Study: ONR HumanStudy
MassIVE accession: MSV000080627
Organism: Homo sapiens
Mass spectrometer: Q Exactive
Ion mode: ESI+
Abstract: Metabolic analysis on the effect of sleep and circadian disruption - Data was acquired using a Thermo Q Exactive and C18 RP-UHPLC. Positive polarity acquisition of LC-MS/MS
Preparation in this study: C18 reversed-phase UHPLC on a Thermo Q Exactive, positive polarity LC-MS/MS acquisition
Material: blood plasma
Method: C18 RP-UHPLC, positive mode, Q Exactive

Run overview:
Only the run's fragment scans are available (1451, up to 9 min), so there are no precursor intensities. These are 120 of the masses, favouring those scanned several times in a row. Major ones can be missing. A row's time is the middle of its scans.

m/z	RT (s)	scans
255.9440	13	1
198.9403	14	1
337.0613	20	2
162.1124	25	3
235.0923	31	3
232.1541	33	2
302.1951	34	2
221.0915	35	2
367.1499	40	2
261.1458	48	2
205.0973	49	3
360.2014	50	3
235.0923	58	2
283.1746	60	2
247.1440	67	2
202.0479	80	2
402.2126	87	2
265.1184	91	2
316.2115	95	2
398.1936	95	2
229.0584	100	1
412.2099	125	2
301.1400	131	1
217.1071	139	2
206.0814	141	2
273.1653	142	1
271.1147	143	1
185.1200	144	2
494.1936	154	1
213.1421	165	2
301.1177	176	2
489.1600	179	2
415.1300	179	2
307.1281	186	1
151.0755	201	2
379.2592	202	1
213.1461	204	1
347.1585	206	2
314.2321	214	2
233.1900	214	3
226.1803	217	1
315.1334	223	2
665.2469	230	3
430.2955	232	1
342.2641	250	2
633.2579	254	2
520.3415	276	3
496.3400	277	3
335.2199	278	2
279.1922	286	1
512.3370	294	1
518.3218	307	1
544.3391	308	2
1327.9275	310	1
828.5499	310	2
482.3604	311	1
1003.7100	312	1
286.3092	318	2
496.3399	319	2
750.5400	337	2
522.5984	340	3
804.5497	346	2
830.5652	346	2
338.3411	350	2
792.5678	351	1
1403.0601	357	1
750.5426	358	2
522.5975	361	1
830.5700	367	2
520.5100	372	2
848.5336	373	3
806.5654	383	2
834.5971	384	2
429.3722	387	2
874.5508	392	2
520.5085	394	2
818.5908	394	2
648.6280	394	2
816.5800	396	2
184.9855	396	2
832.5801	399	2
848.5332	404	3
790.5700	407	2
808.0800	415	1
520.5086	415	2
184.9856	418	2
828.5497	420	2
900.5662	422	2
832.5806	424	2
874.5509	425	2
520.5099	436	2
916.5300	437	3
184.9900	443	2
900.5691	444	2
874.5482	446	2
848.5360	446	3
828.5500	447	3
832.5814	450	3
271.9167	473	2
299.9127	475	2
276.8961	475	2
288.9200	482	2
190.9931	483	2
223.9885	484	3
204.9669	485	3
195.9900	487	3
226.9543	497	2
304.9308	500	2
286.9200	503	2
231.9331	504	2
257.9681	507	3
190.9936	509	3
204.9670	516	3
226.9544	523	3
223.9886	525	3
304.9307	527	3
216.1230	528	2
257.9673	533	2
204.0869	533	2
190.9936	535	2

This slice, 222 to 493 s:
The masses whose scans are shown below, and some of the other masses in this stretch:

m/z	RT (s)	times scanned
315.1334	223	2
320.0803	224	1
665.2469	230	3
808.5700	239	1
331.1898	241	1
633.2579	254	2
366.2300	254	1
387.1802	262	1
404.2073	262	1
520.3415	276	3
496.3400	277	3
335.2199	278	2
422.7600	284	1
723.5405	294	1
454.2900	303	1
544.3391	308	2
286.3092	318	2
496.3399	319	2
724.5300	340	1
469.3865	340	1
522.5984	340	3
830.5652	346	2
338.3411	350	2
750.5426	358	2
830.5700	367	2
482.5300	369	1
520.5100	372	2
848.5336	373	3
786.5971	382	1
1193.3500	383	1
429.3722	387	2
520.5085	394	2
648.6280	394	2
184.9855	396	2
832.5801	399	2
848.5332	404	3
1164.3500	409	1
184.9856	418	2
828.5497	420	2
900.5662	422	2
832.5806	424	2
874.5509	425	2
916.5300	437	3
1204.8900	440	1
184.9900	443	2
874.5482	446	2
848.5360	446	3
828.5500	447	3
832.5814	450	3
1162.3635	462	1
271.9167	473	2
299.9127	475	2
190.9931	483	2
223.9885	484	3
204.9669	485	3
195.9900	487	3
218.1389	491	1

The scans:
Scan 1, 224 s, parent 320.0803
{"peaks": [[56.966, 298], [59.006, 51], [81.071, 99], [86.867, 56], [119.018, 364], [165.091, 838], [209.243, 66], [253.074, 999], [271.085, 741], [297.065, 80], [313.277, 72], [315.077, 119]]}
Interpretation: Reads as metal adduct ion. (p = 0.54)

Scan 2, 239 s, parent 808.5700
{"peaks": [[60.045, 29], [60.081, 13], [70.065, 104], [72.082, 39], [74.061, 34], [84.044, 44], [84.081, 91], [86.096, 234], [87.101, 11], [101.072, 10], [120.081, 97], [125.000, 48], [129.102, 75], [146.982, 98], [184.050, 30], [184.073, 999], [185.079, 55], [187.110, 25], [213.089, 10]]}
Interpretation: C42H83NO11P+; most likely C42H82NO11P as [M+H]+. No structure assigned. (p = 0.83). Likely class: Glycerophospholipids.
Peak formulas, by exact mass: 70.065 C4H8N+ | 84.044 C4H6NO+ | 84.081 C5H10N+ | 86.096 C5H12N+ | 120.081 C8H10N+ | 125.000 C2H6O4P+ | 184.073 C5H15NO4P+

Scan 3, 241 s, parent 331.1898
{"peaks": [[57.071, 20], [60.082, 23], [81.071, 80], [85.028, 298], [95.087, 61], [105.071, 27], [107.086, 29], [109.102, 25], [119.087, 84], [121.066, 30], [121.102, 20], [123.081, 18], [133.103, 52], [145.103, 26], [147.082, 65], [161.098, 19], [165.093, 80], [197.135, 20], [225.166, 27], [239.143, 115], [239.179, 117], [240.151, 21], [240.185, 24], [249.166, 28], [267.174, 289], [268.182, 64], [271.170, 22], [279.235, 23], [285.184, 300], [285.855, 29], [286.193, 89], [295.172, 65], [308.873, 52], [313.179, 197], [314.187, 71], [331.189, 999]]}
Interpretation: Tentative composition C20H27O4+. (p = 0.69).
Peak formulas, by exact mass: 57.071 C4H9+ | 81.071 C6H9+ | 85.028 C4H5O2+ | 107.086 C8H11+ | 109.102 C8H13+ | 123.081 C8H11O+ | 239.143 C17H19O+ | 239.179 C18H23+ | 267.174 C19H23O+ | 268.182 C19H24O+• | 271.170 C18H23O2+ | 285.184 C19H25O2+ | 286.193 C19H26O2+• | 313.179 C20H25O3+ | 314.187 C20H26O3+• | 331.189 C20H27O4+ (precursor)

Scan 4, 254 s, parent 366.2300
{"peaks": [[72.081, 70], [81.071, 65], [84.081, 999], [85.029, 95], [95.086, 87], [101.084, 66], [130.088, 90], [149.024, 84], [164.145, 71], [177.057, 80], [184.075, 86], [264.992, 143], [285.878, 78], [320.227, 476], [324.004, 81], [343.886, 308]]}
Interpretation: Low-mass fragments fit 95.086 C7H11+, 85.029 C4H5O2+, 84.081 C5H10N+, 81.071 C6H9+, 72.081 C4H10N+.

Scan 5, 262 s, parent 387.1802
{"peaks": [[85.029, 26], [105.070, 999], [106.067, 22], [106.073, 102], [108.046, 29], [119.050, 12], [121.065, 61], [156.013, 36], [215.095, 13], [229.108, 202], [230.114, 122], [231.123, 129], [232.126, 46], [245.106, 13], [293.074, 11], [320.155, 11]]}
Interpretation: C22H27O6+; most likely C22H26O6 as [M+H]+. No structure assigned. (p = 0.88).
Peak formulas, by exact mass: 105.070 C8H9+ | 121.065 C8H9O+ | 229.108 C11H17O5+ | 231.123 C11H19O5+
Structure candidates for C22H26O6 [M+H]+, most likely first: Cc1ccc(C2OC3COC(c4ccc(C)cc4)OC3C(C(O)CO)O2)cc1 51% | Cc1ccc(C2OCC(C3OC(c4ccc(C)cc4)OC3C(O)CO)O2)cc1 5% | Cc1ccc(C2OCC(C(O)C(O)C3COC(c4ccc(C)cc4)O3)O2)cc1 4% | other 40%

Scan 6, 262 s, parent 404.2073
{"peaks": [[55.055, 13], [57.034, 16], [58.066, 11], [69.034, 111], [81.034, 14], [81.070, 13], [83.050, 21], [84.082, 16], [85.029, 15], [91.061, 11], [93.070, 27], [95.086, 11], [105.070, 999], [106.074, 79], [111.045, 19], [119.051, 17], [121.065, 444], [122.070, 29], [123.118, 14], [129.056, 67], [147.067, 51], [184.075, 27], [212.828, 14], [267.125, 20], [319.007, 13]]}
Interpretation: Comes out with scan 5, and together they fit one molecule, C22H26O6, as [M+H]+ there and [M+NH4]+ here. That would make the ion C22H30NO6+.
Peak formulas, by exact mass: 69.034 C4H5O+ | 105.070 C8H9+ | 121.065 C8H9O+
Structure candidates for C22H26O6 [M+NH4]+, most likely first: Cc1ccc(C2OC3COC(c4ccc(C)cc4)OC3C(C(O)CO)O2)cc1 47% | Cc1ccc(C2OCC(C(O)C(O)C3COC(c4ccc(C)cc4)O3)O2)cc1 9% | Cc1ccccc1C1OC2COC(c3ccccc3C)OC2C(C(O)CO)O1 4% | Cc1ccc(C2OCC(C3OC(c4ccc(C)cc4)OC3C(O)CO)O2)cc1 3% | other 37%

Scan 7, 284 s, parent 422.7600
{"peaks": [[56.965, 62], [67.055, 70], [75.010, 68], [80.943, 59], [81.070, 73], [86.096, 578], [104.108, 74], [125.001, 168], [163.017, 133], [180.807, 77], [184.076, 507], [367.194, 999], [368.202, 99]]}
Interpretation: Low-mass fragments fit 104.108 C5H14NO+, 86.096 C5H12N+, 81.070 C6H9+, 67.055 C5H7+.

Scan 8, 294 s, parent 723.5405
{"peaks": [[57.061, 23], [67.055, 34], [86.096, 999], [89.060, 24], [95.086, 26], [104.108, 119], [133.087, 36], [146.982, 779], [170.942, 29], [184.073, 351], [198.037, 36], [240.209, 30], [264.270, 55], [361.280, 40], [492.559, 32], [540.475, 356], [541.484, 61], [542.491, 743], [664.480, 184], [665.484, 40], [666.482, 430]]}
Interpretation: C39H77N2NaO6P+; most likely C39H77N2O6P as [M+Na]+. No structure assigned. (p = 0.92). Likely class: Sphingolipids.
Peak formulas, by exact mass: 86.096 C5H12N+ | 104.108 C5H14NO+ | 146.982 C2H5NaO4P+ | 666.482 C36H70NNaO6P+

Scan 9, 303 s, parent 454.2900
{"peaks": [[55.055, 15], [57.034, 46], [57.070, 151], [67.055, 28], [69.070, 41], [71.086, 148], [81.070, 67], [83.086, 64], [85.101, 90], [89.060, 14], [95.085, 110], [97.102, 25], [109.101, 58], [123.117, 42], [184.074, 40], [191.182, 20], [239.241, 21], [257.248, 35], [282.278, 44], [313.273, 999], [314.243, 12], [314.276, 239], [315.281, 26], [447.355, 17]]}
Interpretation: Lipid LPE 16:0 (C21H44NO7P, [M+H]+), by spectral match. The spectrum gives chain length, not branching or attachment site.
Peak formulas, by exact mass: 67.055 C5H7+ | 69.070 C5H9+ | 71.086 C5H11+ | 81.070 C6H9+ | 83.086 C6H11+ | 85.101 C6H13+ | 89.060 C4H9O2+ | 95.085 C7H11+ | 97.102 C7H13+ | 109.101 C8H13+ | 257.248 C16H33O2+ | 282.278 C18H36NO+ | 313.273 C19H37O3+

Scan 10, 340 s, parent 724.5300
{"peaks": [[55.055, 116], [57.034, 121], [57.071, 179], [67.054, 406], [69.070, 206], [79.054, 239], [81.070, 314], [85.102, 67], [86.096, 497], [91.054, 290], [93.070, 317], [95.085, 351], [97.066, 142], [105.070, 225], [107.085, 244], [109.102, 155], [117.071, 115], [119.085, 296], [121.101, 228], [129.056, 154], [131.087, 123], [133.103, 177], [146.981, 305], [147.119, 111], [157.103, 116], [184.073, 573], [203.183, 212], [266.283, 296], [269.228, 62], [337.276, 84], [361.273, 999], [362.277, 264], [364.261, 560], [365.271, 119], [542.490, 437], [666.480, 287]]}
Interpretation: Ion formula C41H75NO7P+; adduct and structure open. (p = 0.94).
Peak formulas, by exact mass: 55.055 C4H7+ | 57.034 C3H5O+ | 57.071 C4H9+ | 67.054 C5H7+ | 69.070 C5H9+ | 79.054 C6H7+ | 81.070 C6H9+ | 85.102 C6H13+ | 86.096 C5H12N+ | 91.054 C7H7+ | 93.070 C7H9+ | 95.085 C7H11+ | 105.070 C8H9+ | 107.085 C8H11+ | 109.102 C8H13+ | 119.085 C9H11+ | 121.101 C9H13+ | 184.073 C5H15NO4P+ | 266.283 C18H36N+ | 269.228 C20H29+ | 361.273 C23H37O3+ | 364.261 C18H39NO4P+

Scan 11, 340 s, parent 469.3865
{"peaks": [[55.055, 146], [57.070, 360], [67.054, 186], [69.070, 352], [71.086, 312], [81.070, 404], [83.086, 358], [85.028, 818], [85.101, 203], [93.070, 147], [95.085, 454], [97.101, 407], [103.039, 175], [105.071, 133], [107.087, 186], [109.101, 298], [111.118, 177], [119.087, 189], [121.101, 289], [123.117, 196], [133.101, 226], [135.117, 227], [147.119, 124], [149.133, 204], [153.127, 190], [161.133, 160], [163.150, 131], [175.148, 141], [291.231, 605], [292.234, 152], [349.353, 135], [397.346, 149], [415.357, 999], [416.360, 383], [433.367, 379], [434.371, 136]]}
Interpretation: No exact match. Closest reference: MG 24:1 ([M+H]+ 441.3938), shifted by +27.9949 (+CO). So [M+H]+ of C28H52O5. The link is tentative.
Peak formulas, by exact mass: 55.055 C4H7+ | 57.070 C4H9+ | 67.054 C5H7+ | 69.070 C5H9+ | 71.086 C5H11+ | 81.070 C6H9+ | 83.086 C6H11+ | 85.028 C4H5O2+ | 85.101 C6H13+ | 93.070 C7H9+ | 95.085 C7H11+ | 97.101 C7H13+ | 105.071 C8H9+ | 109.101 C8H13+ | 121.101 C9H13+ | 123.117 C9H15+ | 133.101 C10H13+ | 135.117 C10H15+ | 149.133 C11H17+ | 153.127 C10H17O+ | 161.133 C12H17+ | 175.148 C13H19+

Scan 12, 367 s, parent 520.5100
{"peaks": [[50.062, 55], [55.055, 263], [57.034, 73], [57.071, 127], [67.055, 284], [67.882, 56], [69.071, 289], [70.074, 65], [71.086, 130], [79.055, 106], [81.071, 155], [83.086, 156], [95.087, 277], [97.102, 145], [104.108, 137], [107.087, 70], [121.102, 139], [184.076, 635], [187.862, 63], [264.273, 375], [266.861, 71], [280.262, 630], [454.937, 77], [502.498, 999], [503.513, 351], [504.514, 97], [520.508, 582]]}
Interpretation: Level 4: C34H66NO2+.
Peak formulas, by exact mass: 55.055 C4H7+ | 57.034 C3H5O+ | 57.071 C4H9+ | 67.055 C5H7+ | 69.071 C5H9+ | 71.086 C5H11+ | 79.055 C6H7+ | 81.071 C6H9+ | 83.086 C6H11+ | 97.102 C7H13+ | 280.262 C18H34NO+ | 502.498 C34H64NO+ | 520.508 C34H66NO2+ (precursor)

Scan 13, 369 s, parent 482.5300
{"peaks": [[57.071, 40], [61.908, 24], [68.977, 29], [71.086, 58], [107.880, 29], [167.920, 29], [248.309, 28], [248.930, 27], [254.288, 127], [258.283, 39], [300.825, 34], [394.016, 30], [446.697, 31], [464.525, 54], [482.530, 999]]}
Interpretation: Low-mass fragments fit 71.086 C5H11+, 57.071 C4H9+.

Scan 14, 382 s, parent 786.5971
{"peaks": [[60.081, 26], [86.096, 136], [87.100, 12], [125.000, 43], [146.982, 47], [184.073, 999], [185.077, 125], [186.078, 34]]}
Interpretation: Ion formula C44H85NO8P+; adduct and structure open. (p = 1.00). Likely class: Glycerophospholipids.
Peak formulas, by exact mass: 86.096 C5H12N+ | 125.000 C2H6O4P+ | 184.073 C5H15NO4P+

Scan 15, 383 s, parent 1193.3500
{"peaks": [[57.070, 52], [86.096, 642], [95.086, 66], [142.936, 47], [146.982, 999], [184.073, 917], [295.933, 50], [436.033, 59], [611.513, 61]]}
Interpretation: Low-mass fragments fit 95.086 C7H11+, 86.096 C5H12N+, 57.070 C4H9+.

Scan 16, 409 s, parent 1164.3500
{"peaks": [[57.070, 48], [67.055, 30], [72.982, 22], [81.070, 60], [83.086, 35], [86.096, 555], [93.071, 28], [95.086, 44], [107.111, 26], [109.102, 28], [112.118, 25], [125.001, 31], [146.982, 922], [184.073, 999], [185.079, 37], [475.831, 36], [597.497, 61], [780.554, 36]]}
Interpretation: Low-mass fragments fit 86.096 C5H12N+, 81.070 C6H9+.

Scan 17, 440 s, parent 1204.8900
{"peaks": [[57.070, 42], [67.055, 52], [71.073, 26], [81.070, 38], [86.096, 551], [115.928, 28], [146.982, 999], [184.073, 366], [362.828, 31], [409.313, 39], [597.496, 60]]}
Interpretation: Low-mass fragments fit 86.096 C5H12N+, 67.055 C5H7+.

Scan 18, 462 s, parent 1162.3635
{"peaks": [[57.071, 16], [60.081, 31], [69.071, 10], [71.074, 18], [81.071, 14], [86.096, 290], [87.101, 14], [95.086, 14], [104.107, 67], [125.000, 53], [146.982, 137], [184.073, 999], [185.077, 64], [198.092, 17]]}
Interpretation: Low-mass fragments fit 104.107 C5H14NO+, 86.096 C5H12N+.

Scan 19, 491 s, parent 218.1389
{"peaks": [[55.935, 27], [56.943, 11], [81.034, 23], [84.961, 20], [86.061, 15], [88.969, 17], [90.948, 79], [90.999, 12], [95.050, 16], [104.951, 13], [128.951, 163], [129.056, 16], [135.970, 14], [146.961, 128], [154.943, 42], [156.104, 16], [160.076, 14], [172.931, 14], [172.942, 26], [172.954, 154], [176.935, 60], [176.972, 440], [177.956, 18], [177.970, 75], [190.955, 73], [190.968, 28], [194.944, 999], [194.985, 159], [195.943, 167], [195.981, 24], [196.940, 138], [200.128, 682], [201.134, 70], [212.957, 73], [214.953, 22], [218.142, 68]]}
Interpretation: Tentative composition C10H20NO4+. This spectrum alone may not be enough to confirm it. Some main peaks are unassigned, so the spectrum may be mixed.

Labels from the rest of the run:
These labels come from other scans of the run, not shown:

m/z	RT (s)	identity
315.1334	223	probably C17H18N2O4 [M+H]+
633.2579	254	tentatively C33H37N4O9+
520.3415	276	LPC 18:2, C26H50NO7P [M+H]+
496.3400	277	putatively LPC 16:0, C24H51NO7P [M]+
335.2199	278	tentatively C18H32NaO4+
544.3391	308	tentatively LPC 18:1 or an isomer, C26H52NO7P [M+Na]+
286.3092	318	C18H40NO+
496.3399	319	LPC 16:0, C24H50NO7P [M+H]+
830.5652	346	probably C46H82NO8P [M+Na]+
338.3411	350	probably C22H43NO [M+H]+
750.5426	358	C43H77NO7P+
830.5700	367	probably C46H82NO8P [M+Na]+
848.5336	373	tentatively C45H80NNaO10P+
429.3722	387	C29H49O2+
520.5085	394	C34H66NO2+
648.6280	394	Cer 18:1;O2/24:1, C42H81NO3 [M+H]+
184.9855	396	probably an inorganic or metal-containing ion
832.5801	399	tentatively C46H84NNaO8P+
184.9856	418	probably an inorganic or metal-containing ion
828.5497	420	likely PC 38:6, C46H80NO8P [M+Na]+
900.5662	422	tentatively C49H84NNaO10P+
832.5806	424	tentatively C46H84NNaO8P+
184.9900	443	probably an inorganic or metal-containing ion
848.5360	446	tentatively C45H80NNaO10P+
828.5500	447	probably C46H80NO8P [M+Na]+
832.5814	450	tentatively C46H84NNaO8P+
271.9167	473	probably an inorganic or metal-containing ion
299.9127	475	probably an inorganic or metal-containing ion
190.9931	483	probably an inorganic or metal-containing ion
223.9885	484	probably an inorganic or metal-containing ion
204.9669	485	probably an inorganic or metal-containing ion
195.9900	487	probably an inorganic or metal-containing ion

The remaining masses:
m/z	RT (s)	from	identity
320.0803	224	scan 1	probably a metal adduct ion
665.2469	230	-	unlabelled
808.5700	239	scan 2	probably C42H82NO11P [M+H]+
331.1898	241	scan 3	tentatively C20H27O4+
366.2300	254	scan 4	unlabelled
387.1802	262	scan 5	probably C22H26O6 [M+H]+
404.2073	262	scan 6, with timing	probably [M+NH4]+ of the molecule that gives 387.1802 (C22H26O6)
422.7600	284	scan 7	unlabelled
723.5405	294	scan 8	probably C39H77N2O6P [M+Na]+
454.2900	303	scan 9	putatively LPE 16:0, C21H44NO7P [M+H]+
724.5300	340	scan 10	C41H75NO7P+
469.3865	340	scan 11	probably C28H52O5 [M+H]+
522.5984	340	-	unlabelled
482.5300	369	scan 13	unlabelled
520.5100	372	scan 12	C34H66NO2+
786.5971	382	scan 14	C44H85NO8P+
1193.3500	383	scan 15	unlabelled
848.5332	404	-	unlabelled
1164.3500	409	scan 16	unlabelled
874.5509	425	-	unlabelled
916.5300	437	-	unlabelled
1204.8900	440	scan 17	unlabelled
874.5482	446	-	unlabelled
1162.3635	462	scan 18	unlabelled
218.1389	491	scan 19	tentatively C10H20NO4+ (the spectrum may be mixed)

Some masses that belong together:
- At 262 s, 2 masses probably come from one molecule, C22H26O6: 387.1802 [M+H]+ and 404.2073 [M+NH4]+.